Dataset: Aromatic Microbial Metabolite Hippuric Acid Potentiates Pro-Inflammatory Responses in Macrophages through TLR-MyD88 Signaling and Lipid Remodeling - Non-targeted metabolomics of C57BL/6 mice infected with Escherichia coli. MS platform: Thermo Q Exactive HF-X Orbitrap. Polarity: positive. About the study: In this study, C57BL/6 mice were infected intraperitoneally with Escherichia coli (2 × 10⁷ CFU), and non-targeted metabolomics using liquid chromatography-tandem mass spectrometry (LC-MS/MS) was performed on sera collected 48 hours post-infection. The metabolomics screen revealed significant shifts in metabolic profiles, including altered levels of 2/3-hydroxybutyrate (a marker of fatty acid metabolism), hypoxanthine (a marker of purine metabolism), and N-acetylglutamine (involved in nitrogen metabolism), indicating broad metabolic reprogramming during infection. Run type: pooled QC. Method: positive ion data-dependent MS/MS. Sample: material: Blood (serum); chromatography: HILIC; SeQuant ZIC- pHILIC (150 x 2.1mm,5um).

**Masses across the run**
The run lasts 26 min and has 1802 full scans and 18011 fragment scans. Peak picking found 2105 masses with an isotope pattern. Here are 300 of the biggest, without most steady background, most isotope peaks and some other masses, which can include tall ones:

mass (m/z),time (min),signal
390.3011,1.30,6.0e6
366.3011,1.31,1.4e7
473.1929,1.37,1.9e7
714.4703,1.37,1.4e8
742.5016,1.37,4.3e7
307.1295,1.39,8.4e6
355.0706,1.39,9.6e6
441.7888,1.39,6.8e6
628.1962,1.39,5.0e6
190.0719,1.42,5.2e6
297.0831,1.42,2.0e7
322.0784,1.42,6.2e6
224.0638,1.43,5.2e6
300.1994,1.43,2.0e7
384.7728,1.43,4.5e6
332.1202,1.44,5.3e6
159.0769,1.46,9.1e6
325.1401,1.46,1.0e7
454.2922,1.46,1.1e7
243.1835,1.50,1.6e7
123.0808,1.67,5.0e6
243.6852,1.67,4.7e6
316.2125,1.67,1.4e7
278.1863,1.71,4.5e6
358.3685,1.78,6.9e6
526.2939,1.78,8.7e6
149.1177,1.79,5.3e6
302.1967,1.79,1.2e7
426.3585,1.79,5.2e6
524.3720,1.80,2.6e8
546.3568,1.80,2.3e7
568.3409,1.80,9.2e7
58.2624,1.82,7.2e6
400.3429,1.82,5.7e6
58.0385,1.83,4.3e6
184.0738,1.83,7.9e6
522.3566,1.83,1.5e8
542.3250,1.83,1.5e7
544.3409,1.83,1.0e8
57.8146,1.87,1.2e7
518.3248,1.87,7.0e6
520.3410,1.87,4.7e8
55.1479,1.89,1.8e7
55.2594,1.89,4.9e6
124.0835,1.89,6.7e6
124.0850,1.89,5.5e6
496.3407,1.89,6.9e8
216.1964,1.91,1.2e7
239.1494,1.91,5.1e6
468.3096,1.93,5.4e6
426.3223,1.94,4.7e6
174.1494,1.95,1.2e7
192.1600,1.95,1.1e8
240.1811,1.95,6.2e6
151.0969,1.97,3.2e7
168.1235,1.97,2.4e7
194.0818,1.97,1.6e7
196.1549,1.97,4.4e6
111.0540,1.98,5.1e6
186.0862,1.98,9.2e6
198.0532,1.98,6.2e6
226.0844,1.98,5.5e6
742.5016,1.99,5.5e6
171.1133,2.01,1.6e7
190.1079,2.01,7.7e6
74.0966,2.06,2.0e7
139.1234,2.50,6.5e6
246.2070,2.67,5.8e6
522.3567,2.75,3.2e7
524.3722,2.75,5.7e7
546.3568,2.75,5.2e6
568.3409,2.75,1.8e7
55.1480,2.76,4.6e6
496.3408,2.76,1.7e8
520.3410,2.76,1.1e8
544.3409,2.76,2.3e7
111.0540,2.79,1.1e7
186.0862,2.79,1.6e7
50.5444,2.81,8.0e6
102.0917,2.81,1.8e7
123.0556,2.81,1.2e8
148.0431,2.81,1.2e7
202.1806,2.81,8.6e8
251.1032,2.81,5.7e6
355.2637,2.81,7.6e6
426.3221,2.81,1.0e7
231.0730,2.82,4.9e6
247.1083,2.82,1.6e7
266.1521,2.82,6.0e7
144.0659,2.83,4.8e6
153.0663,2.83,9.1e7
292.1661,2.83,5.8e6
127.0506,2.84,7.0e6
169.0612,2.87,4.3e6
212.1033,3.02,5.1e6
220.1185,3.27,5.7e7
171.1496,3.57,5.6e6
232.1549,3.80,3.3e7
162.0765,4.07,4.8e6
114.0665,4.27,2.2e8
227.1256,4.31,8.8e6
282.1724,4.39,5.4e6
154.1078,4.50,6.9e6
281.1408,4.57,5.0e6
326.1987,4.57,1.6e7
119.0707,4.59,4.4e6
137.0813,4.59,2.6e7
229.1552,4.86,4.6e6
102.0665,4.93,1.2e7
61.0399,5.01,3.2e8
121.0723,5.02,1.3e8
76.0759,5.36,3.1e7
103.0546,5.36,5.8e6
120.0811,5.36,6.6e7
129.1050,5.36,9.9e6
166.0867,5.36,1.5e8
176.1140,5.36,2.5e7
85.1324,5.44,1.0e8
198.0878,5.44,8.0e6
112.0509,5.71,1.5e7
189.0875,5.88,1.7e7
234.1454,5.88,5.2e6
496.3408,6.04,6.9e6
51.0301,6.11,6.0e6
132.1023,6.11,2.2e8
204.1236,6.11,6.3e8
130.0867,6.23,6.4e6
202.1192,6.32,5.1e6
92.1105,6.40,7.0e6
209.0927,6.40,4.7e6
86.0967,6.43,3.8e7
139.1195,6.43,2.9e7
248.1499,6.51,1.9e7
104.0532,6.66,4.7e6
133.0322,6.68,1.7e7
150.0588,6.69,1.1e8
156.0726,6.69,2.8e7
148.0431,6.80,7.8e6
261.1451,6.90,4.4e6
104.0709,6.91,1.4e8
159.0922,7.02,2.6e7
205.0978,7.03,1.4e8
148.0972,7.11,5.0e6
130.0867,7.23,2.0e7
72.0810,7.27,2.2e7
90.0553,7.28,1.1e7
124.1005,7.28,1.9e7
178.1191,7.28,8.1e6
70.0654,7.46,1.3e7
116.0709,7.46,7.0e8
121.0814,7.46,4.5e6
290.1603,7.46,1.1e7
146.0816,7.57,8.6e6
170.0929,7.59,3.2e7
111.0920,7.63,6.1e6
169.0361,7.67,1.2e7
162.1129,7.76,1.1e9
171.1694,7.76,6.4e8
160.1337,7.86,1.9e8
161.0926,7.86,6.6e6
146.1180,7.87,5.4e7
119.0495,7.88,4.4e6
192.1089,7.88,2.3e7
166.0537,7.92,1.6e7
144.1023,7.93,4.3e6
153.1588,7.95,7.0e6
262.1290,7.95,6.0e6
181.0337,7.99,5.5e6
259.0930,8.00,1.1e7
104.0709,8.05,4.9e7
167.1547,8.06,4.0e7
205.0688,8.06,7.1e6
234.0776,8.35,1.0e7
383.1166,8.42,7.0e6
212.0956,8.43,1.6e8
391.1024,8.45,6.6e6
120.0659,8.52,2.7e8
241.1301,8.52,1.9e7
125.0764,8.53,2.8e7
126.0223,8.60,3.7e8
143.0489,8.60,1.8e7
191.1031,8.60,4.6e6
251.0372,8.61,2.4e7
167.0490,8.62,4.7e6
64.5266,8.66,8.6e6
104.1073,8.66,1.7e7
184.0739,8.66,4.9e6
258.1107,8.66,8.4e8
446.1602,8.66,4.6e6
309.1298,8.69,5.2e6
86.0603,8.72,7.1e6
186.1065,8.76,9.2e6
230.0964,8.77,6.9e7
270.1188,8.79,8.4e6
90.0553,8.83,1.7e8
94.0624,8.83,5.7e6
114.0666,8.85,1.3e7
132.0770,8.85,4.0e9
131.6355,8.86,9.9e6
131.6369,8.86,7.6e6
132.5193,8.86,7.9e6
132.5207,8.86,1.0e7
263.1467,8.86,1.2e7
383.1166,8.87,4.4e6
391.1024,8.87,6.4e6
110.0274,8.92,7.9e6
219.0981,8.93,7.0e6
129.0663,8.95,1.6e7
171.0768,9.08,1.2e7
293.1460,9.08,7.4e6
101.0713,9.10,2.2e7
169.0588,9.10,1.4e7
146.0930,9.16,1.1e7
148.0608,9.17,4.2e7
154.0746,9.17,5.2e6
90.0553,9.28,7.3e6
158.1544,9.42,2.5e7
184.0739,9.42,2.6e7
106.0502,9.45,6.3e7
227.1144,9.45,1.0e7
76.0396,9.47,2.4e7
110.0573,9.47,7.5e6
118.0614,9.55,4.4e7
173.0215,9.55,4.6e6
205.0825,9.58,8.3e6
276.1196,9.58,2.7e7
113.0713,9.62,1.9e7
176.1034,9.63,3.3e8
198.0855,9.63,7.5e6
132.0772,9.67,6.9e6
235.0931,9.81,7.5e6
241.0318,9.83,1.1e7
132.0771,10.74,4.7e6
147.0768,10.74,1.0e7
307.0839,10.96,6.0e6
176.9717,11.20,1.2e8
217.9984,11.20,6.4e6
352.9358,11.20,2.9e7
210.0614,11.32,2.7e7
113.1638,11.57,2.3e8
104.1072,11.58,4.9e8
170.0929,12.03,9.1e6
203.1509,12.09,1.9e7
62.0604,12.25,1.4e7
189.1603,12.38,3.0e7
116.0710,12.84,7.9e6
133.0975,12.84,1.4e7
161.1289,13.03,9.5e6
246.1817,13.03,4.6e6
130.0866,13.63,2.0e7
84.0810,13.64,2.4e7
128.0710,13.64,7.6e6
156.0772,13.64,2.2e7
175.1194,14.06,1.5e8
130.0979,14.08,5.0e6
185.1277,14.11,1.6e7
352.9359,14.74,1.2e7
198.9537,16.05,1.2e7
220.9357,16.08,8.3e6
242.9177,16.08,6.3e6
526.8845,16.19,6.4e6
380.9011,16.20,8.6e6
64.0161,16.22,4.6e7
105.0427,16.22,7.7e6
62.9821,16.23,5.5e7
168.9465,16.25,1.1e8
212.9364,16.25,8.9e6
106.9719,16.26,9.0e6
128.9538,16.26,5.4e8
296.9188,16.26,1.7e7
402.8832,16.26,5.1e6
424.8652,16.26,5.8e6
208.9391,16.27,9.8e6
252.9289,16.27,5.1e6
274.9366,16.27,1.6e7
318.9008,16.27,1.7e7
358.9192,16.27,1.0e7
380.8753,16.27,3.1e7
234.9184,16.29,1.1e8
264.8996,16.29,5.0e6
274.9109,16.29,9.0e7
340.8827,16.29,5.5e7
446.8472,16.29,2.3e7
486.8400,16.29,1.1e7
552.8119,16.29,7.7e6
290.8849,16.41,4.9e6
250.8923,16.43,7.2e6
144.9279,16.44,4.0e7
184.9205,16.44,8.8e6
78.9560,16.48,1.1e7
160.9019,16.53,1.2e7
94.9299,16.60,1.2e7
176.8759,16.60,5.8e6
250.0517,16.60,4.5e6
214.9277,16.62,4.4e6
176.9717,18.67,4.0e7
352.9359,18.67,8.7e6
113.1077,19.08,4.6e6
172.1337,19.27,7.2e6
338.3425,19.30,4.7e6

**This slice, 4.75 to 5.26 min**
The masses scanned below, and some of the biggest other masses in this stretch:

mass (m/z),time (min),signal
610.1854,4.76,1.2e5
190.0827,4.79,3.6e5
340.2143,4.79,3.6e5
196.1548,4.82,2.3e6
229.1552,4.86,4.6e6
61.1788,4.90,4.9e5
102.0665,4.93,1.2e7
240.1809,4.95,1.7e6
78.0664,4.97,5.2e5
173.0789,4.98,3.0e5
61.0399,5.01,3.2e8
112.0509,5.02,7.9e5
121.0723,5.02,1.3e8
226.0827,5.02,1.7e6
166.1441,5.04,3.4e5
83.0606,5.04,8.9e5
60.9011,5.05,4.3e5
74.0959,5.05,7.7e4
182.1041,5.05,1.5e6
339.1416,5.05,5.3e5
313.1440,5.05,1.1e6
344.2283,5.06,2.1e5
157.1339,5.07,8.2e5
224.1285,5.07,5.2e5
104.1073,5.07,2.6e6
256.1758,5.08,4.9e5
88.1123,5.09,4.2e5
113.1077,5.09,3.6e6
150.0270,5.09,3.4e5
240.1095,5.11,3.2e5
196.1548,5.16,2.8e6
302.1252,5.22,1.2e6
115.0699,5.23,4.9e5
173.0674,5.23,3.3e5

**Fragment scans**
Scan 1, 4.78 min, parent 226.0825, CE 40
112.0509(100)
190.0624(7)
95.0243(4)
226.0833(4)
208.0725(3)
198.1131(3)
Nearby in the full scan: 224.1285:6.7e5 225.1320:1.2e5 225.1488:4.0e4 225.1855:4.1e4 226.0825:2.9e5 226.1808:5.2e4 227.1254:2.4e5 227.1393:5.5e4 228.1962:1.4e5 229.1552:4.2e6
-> The ion is C9H12N3O4+. (p = 1.00).
Ranked candidates for C9H11N3O4 [M+H]+:
3'-deoxy-3',4'-didehydro-cytidine, Nc1ccn(C2OC(CO)=CC2O)c(=O)n1: 0.16
Ancitabine, N=c1ccn2c(n1)OC1C(O)C(CO)OC12: 0.15
Nc1ccn(C2CC(O)C(C=O)O2)c(=O)n1: 0.11
none of these: 0.58
Fragment ions:
95.0243 C4H3N2O+ loss of C5H9NO3
112.0509 C4H6N3O+ loss of C5H6O3
190.0624 C9H8N3O2+ loss of 2 H2O
226.0833 C9H12N3O4+ (precursor)

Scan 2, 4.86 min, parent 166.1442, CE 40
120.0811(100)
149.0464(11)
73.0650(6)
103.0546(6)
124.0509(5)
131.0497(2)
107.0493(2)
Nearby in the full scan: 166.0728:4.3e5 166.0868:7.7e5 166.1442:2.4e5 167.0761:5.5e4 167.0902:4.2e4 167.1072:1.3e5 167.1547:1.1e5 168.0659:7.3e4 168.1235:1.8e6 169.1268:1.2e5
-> Tentative composition C7H20NO3+. The call may need more than this one scan. Much of the strong signal is not assigned to this ion. The spectrum may be mixed.

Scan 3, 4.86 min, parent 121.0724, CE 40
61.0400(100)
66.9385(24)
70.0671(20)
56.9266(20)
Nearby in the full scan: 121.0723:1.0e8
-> The ion is C2H9N4O2+. (p = 0.92)

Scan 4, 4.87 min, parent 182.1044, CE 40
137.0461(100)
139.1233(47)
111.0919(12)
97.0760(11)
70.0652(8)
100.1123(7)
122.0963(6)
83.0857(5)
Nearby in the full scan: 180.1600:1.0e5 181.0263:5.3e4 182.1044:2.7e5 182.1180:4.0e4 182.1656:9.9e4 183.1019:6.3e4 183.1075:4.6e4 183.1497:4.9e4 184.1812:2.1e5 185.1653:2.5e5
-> Tentative composition C7H12N5O+. (p = 0.88).
Fragment ions:
70.0652 C4H8N+ loss of C3H4N4O
97.0760 C5H9N2+ loss of C2H3N3O
111.0919 C6H11N2+ loss of CHN3O
137.0461 C5H5N4O+ loss of C2H7N

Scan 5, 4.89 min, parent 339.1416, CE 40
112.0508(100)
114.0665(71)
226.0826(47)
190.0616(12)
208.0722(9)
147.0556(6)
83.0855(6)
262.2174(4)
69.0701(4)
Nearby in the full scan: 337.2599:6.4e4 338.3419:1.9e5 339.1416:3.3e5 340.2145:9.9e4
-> By mass alone: 114.0665 C4H8N3O+, 112.0508 C4H6N3O+, 83.0855 C6H11+. Ranked ion formulas (unconfirmed): C13H19N6O5+ 0.18. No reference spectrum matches.

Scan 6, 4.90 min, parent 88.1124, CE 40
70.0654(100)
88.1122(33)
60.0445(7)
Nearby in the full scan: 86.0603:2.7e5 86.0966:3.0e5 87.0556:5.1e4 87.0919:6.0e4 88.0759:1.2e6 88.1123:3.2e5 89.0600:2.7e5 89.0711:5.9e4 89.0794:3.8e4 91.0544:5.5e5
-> Tentative composition C5H14N+. The spectrum may be mixed.

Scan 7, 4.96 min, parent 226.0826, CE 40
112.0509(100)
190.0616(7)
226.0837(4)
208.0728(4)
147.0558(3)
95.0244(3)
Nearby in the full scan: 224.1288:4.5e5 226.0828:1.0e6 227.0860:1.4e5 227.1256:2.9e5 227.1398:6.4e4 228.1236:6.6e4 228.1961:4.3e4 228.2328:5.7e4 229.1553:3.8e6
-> The ion is C9H12N3O4+. (p = 1.00).
Fragment ions:
112.0509 C4H6N3O+ loss of C5H6O3
190.0616 C9H8N3O2+ loss of 2 H2O
226.0837 C9H12N3O4+ (precursor)

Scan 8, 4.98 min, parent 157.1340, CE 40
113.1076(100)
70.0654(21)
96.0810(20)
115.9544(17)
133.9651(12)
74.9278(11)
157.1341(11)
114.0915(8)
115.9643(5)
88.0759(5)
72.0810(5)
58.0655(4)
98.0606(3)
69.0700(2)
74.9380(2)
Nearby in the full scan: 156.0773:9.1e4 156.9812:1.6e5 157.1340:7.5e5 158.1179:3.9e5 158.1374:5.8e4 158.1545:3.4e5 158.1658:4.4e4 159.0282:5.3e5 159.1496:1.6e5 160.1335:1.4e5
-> The ion is C8H17N2O+. (p = 0.95).
Fragment ions:
70.0654 C4H8N+ loss of C4H9NO
72.0810 C4H10N+ loss of C4H7NO
88.0759 C4H10NO+ loss of C4H7N
96.0810 C6H10N+ loss of C2H7NO
113.1076 C6H13N2+ loss of C2H4O
114.0915 C6H12NO+ loss of C2H5N
157.1341 C8H17N2O+ (precursor)

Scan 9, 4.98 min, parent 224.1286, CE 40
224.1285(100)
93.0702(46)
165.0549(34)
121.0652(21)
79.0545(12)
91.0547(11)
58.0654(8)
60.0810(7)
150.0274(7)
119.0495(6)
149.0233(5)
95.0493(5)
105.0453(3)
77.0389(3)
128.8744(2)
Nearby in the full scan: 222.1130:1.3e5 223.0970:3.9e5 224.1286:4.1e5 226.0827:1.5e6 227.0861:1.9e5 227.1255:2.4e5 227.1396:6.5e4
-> The ion is C12H18NO3+. (p = 1.00).
Ranked candidates for C12H18NO3 [M]+:
tyrosine betaine, C[N+](C)(C)C(Cc1ccc(O)cc1)C(=O)O: 0.10
C[N+](C)(C)CC(OC(=O)O)c1ccccc1 (in silico): 0.05
none of these: 0.85
Fragment ions:
58.0654 C3H8N+ loss of C9H10O3
60.0810 C3H10N+ loss of C9H8O3
77.0389 C6H5+ loss of C6H13NO3
79.0545 C6H7+ loss of C6H11NO3
91.0547 C7H7+ loss of C5H11NO3
93.0702 C7H9+ loss of C5H9NO3
95.0493 C6H7O+ loss of C6H11NO2
119.0495 C8H7O+ loss of C4H11NO2
121.0652 C8H9O+ loss of C4H9NO2
165.0549 C9H9O3+ loss of C3H9N
224.1285 C12H18NO3+ (precursor)

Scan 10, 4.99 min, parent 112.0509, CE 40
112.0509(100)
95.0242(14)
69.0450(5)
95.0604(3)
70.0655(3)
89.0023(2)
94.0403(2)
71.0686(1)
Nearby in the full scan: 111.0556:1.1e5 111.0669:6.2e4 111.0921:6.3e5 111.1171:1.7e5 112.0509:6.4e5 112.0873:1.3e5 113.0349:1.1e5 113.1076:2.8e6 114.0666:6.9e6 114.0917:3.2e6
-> The ion is C4H6N3O+. (p = 1.00). Class: Diazines. Possibly formed in the source.
Fragment ions:
69.0450 C3H5N2+ loss of HNCO
94.0403 C4H4N3+ loss of H2O
95.0242 C4H3N2O+ loss of NH3
112.0509 C4H6N3O+ (precursor)

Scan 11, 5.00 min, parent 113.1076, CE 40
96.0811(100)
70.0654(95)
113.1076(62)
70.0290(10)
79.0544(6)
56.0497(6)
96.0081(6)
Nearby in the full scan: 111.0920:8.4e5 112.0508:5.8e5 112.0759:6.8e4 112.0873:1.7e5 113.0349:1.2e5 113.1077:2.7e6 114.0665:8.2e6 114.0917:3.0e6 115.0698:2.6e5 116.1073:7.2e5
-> The ion is C6H13N2+. (p = 1.00).
Fragment ions:
56.0497 C3H6N+ loss of C3H7N
70.0654 C4H8N+ loss of C2H5N
96.0811 C6H10N+ loss of NH3
113.1076 C6H13N2+ (precursor)

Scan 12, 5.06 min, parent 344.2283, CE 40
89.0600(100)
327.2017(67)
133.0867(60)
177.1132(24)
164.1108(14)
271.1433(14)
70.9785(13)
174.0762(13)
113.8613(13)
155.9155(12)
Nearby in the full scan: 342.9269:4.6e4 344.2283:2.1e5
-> [M+NH4]+ of C14H30O8: heptaethylene glycol, OCCOCCOCCOCCOCCOCCOCCO, or an isomer much like it. (p = 0.94). Class: Organooxygen compounds.
Ranked candidates for C14H30O8 [M+NH4]+:
heptaethylene glycol, OCCOCCOCCOCCOCCOCCOCCO: 0.46
none of these: 0.54
Fragment ions:
89.0600 C4H9O2+
133.0867 C6H13O3+
174.0762 C7H12NO4+
177.1132 C8H17O4+
327.2017 C14H31O8+ loss of NH3

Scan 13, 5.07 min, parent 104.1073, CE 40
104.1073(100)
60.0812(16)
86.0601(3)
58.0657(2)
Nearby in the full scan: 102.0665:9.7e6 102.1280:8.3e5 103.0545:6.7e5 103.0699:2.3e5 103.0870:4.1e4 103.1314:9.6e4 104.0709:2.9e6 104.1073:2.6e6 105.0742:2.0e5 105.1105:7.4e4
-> The ion is C5H14NO+. (p = 1.00). Class: Organonitrogen compounds. Possibly formed in the source.
Fragment ions:
58.0657 C3H8N+ loss of C2H6O
60.0812 C3H10N+ loss of C2H4O
104.1073 C5H14NO+ (precursor)

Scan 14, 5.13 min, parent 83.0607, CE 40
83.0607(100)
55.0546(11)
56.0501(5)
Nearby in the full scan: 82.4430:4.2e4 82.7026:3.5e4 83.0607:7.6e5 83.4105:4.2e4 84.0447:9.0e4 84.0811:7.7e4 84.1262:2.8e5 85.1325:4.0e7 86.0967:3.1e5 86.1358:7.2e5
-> Likely formula C4H6N2 ([M+H]+, ion C4H7N2+).

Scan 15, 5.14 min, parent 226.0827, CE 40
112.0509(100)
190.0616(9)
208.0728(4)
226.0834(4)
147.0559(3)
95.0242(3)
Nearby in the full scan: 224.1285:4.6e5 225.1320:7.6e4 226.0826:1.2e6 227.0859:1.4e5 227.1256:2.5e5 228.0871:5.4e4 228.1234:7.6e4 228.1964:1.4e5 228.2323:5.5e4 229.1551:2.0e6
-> The ion is C9H12N3O4+. (p = 1.00).
Fragment ions:
112.0509 C4H6N3O+ loss of C5H6O3
190.0616 C9H8N3O2+ loss of 2 H2O
226.0834 C9H12N3O4+ (precursor)

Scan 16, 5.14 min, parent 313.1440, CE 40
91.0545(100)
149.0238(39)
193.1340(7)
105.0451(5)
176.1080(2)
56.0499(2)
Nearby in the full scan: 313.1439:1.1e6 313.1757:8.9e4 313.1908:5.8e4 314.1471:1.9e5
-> Likely Benzyl butyl phthalate, CCCCOC(=O)c1ccccc1C(=O)OCc1ccccc1 or a close isomer (C19H20O4, [M+H]+). (p = 0.86). Class: Benzene and substituted derivatives.
Fragment ions:
91.0545 C7H7+
149.0238 C8H5O3+ loss of C11H16O

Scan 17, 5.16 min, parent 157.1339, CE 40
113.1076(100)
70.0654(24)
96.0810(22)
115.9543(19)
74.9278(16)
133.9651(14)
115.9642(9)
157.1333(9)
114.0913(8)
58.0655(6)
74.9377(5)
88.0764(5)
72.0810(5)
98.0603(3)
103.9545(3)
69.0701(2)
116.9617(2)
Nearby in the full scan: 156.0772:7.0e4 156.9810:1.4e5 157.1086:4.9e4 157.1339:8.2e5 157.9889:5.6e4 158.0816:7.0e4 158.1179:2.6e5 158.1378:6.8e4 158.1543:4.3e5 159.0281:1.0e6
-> The ion is C8H17N2O+. (p = 0.95).
Fragment ions:
58.0655 C3H8N+ loss of C5H9NO
70.0654 C4H8N+ loss of C4H9NO
72.0810 C4H10N+ loss of C4H7NO
88.0764 C4H10NO+ loss of C4H7N
96.0810 C6H10N+ loss of C2H7NO
113.1076 C6H13N2+ loss of C2H4O
114.0913 C6H12NO+ loss of C2H5N
157.1333 C8H17N2O+ (precursor)

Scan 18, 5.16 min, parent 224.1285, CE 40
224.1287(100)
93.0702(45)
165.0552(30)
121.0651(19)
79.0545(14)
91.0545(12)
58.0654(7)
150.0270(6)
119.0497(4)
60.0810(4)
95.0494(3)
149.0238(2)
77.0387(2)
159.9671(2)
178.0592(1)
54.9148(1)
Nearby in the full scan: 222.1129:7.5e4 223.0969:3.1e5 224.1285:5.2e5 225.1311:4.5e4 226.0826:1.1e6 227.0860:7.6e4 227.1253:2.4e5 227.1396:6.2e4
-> The ion is C12H18NO3+. (p = 1.00).
Ranked candidates for C12H18NO3 [M]+:
tyrosine betaine, C[N+](C)(C)C(Cc1ccc(O)cc1)C(=O)O: 0.10
C[N+](C)(C)CC(OC(=O)O)c1ccccc1 (in silico): 0.05
none of these: 0.85
Fragment ions:
58.0654 C3H8N+ loss of C9H10O3
60.0810 C3H10N+ loss of C9H8O3
77.0387 C6H5+ loss of C6H13NO3
79.0545 C6H7+ loss of C6H11NO3
91.0545 C7H7+ loss of C5H11NO3
93.0702 C7H9+ loss of C5H9NO3
95.0494 C6H7O+ loss of C6H11NO2
119.0497 C8H7O+ loss of C4H11NO2
121.0651 C8H9O+ loss of C4H9NO2
165.0552 C9H9O3+ loss of C3H9N
224.1287 C12H18NO3+ (precursor)

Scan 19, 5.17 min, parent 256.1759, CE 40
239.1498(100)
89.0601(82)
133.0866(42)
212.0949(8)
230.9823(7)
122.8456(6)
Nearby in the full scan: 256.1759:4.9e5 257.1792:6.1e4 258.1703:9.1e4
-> Likely pentaethylene glycol, OCCOCCOCCOCCOCCO or a close isomer (C10H22O6, [M+NH4]+). (p = 0.74). Class: Organooxygen compounds.
Ranked candidates for C10H22O6 [M+NH4]+:
pentaethylene glycol, OCCOCCOCCOCCOCCO: 0.45
none of these: 0.55
Fragment ions:
89.0601 C4H9O2+
133.0866 C6H13O3+
239.1498 C10H23O6+ loss of NH3

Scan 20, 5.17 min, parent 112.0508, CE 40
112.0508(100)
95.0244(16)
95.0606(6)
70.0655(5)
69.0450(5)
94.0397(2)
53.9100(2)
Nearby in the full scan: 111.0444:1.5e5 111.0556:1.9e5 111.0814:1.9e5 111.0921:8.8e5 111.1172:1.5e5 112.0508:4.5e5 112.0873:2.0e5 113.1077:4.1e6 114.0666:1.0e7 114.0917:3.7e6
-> The ion is C4H6N3O+. (p = 1.00). Class: Diazines. Possibly formed in the source.
Fragment ions:
69.0450 C3H5N2+ loss of HNCO
94.0397 C4H4N3+ loss of H2O
95.0244 C4H3N2O+ loss of NH3
112.0508 C4H6N3O+ (precursor)

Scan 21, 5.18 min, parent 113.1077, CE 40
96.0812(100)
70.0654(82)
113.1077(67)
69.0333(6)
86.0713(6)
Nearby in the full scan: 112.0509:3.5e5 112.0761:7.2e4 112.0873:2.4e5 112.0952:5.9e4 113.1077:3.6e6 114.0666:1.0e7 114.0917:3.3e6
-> Likely formula C6H12N2 ([M+H]+, ion C6H13N2+). (p = 0.83).
Fragment ions:
70.0654 C4H8N+ loss of C2H5N
96.0812 C6H10N+ loss of NH3
113.1077 C6H13N2+ (precursor)

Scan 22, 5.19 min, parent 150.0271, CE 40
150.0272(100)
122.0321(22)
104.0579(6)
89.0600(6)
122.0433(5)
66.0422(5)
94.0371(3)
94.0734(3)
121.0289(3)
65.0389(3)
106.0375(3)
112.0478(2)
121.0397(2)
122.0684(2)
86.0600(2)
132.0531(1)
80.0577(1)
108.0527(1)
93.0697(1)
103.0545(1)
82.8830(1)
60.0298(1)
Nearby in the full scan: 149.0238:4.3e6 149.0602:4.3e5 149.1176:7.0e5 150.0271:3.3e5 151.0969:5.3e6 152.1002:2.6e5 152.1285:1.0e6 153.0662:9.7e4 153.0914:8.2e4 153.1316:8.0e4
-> Losses from the precursor: CO to 122.0321, CO2 to 106.0375. Formula: undetermined. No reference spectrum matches.

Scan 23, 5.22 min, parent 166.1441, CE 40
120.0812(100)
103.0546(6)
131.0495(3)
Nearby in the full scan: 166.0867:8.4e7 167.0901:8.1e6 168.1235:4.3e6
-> Formula: undetermined. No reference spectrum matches. The spectrum may be mixed.

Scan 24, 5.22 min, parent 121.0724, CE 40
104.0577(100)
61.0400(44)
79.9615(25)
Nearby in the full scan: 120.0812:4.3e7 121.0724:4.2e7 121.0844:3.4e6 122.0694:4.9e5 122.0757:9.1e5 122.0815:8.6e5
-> Tentative composition C2H9N4O2+.

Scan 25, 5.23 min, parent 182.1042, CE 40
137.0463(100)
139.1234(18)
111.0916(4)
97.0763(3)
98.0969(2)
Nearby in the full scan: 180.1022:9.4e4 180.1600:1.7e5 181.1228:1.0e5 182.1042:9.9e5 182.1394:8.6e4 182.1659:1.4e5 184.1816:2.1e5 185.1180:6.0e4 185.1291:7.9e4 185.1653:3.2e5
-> Likely formula C7H11N5O ([M+H]+, ion C7H12N5O+). (p = 0.78).
Fragment ions:
111.0916 C6H11N2+ loss of CHN3O
137.0463 C5H5N4O+ loss of C2H7N

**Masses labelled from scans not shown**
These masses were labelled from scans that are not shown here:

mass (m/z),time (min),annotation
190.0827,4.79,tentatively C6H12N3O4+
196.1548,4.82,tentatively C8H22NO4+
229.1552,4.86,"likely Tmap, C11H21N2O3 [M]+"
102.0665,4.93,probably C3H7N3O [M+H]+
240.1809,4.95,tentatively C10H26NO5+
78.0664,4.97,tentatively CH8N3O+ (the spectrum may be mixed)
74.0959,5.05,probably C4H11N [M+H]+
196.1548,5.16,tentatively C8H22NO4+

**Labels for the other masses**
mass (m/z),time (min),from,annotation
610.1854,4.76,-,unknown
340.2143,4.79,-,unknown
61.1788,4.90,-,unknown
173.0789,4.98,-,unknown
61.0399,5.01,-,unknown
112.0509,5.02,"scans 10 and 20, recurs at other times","C4H6N3O+ (perhaps background, or a peak's tail)"
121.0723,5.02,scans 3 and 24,C2H9N4O2+
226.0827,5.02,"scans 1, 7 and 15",C9H12N3O4+
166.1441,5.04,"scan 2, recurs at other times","tentatively C7H20NO3+ (the spectrum may be mixed) (perhaps background, or a peak's tail)"
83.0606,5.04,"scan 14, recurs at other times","probably C4H6N2 [M+H]+ (perhaps background, or a peak's tail)"
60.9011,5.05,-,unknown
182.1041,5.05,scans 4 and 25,probably C7H11N5O [M+H]+
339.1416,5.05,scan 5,unknown
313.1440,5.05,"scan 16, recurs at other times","likely Benzyl butyl phthalate or an isomer, C19H20O4 [M+H]+, usually a lab contaminant (perhaps background, or a peak's tail)"
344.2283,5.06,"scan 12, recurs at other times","heptaethylene glycol or an isomer, C14H30O8 [M+NH4]+, usually a lab contaminant (perhaps background, or a peak's tail)"
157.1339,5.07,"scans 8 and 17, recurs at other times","C8H17N2O+ (perhaps background, or a peak's tail)"
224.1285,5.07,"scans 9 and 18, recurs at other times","C12H18NO3+ (perhaps background, or a peak's tail)"
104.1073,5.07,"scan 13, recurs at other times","C5H14NO+ (perhaps background, or a peak's tail)"
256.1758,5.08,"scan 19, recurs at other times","likely pentaethylene glycol or an isomer, C10H22O6 [M+NH4]+, usually a lab contaminant (perhaps background, or a peak's tail)"
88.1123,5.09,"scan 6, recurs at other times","tentatively C5H14N+ (the spectrum may be mixed) (perhaps background, or a peak's tail)"
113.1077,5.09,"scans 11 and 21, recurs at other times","probably C6H12N2 [M+H]+ (perhaps background, or a peak's tail)"
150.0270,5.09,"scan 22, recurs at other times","unknown (perhaps background, or a peak's tail)"
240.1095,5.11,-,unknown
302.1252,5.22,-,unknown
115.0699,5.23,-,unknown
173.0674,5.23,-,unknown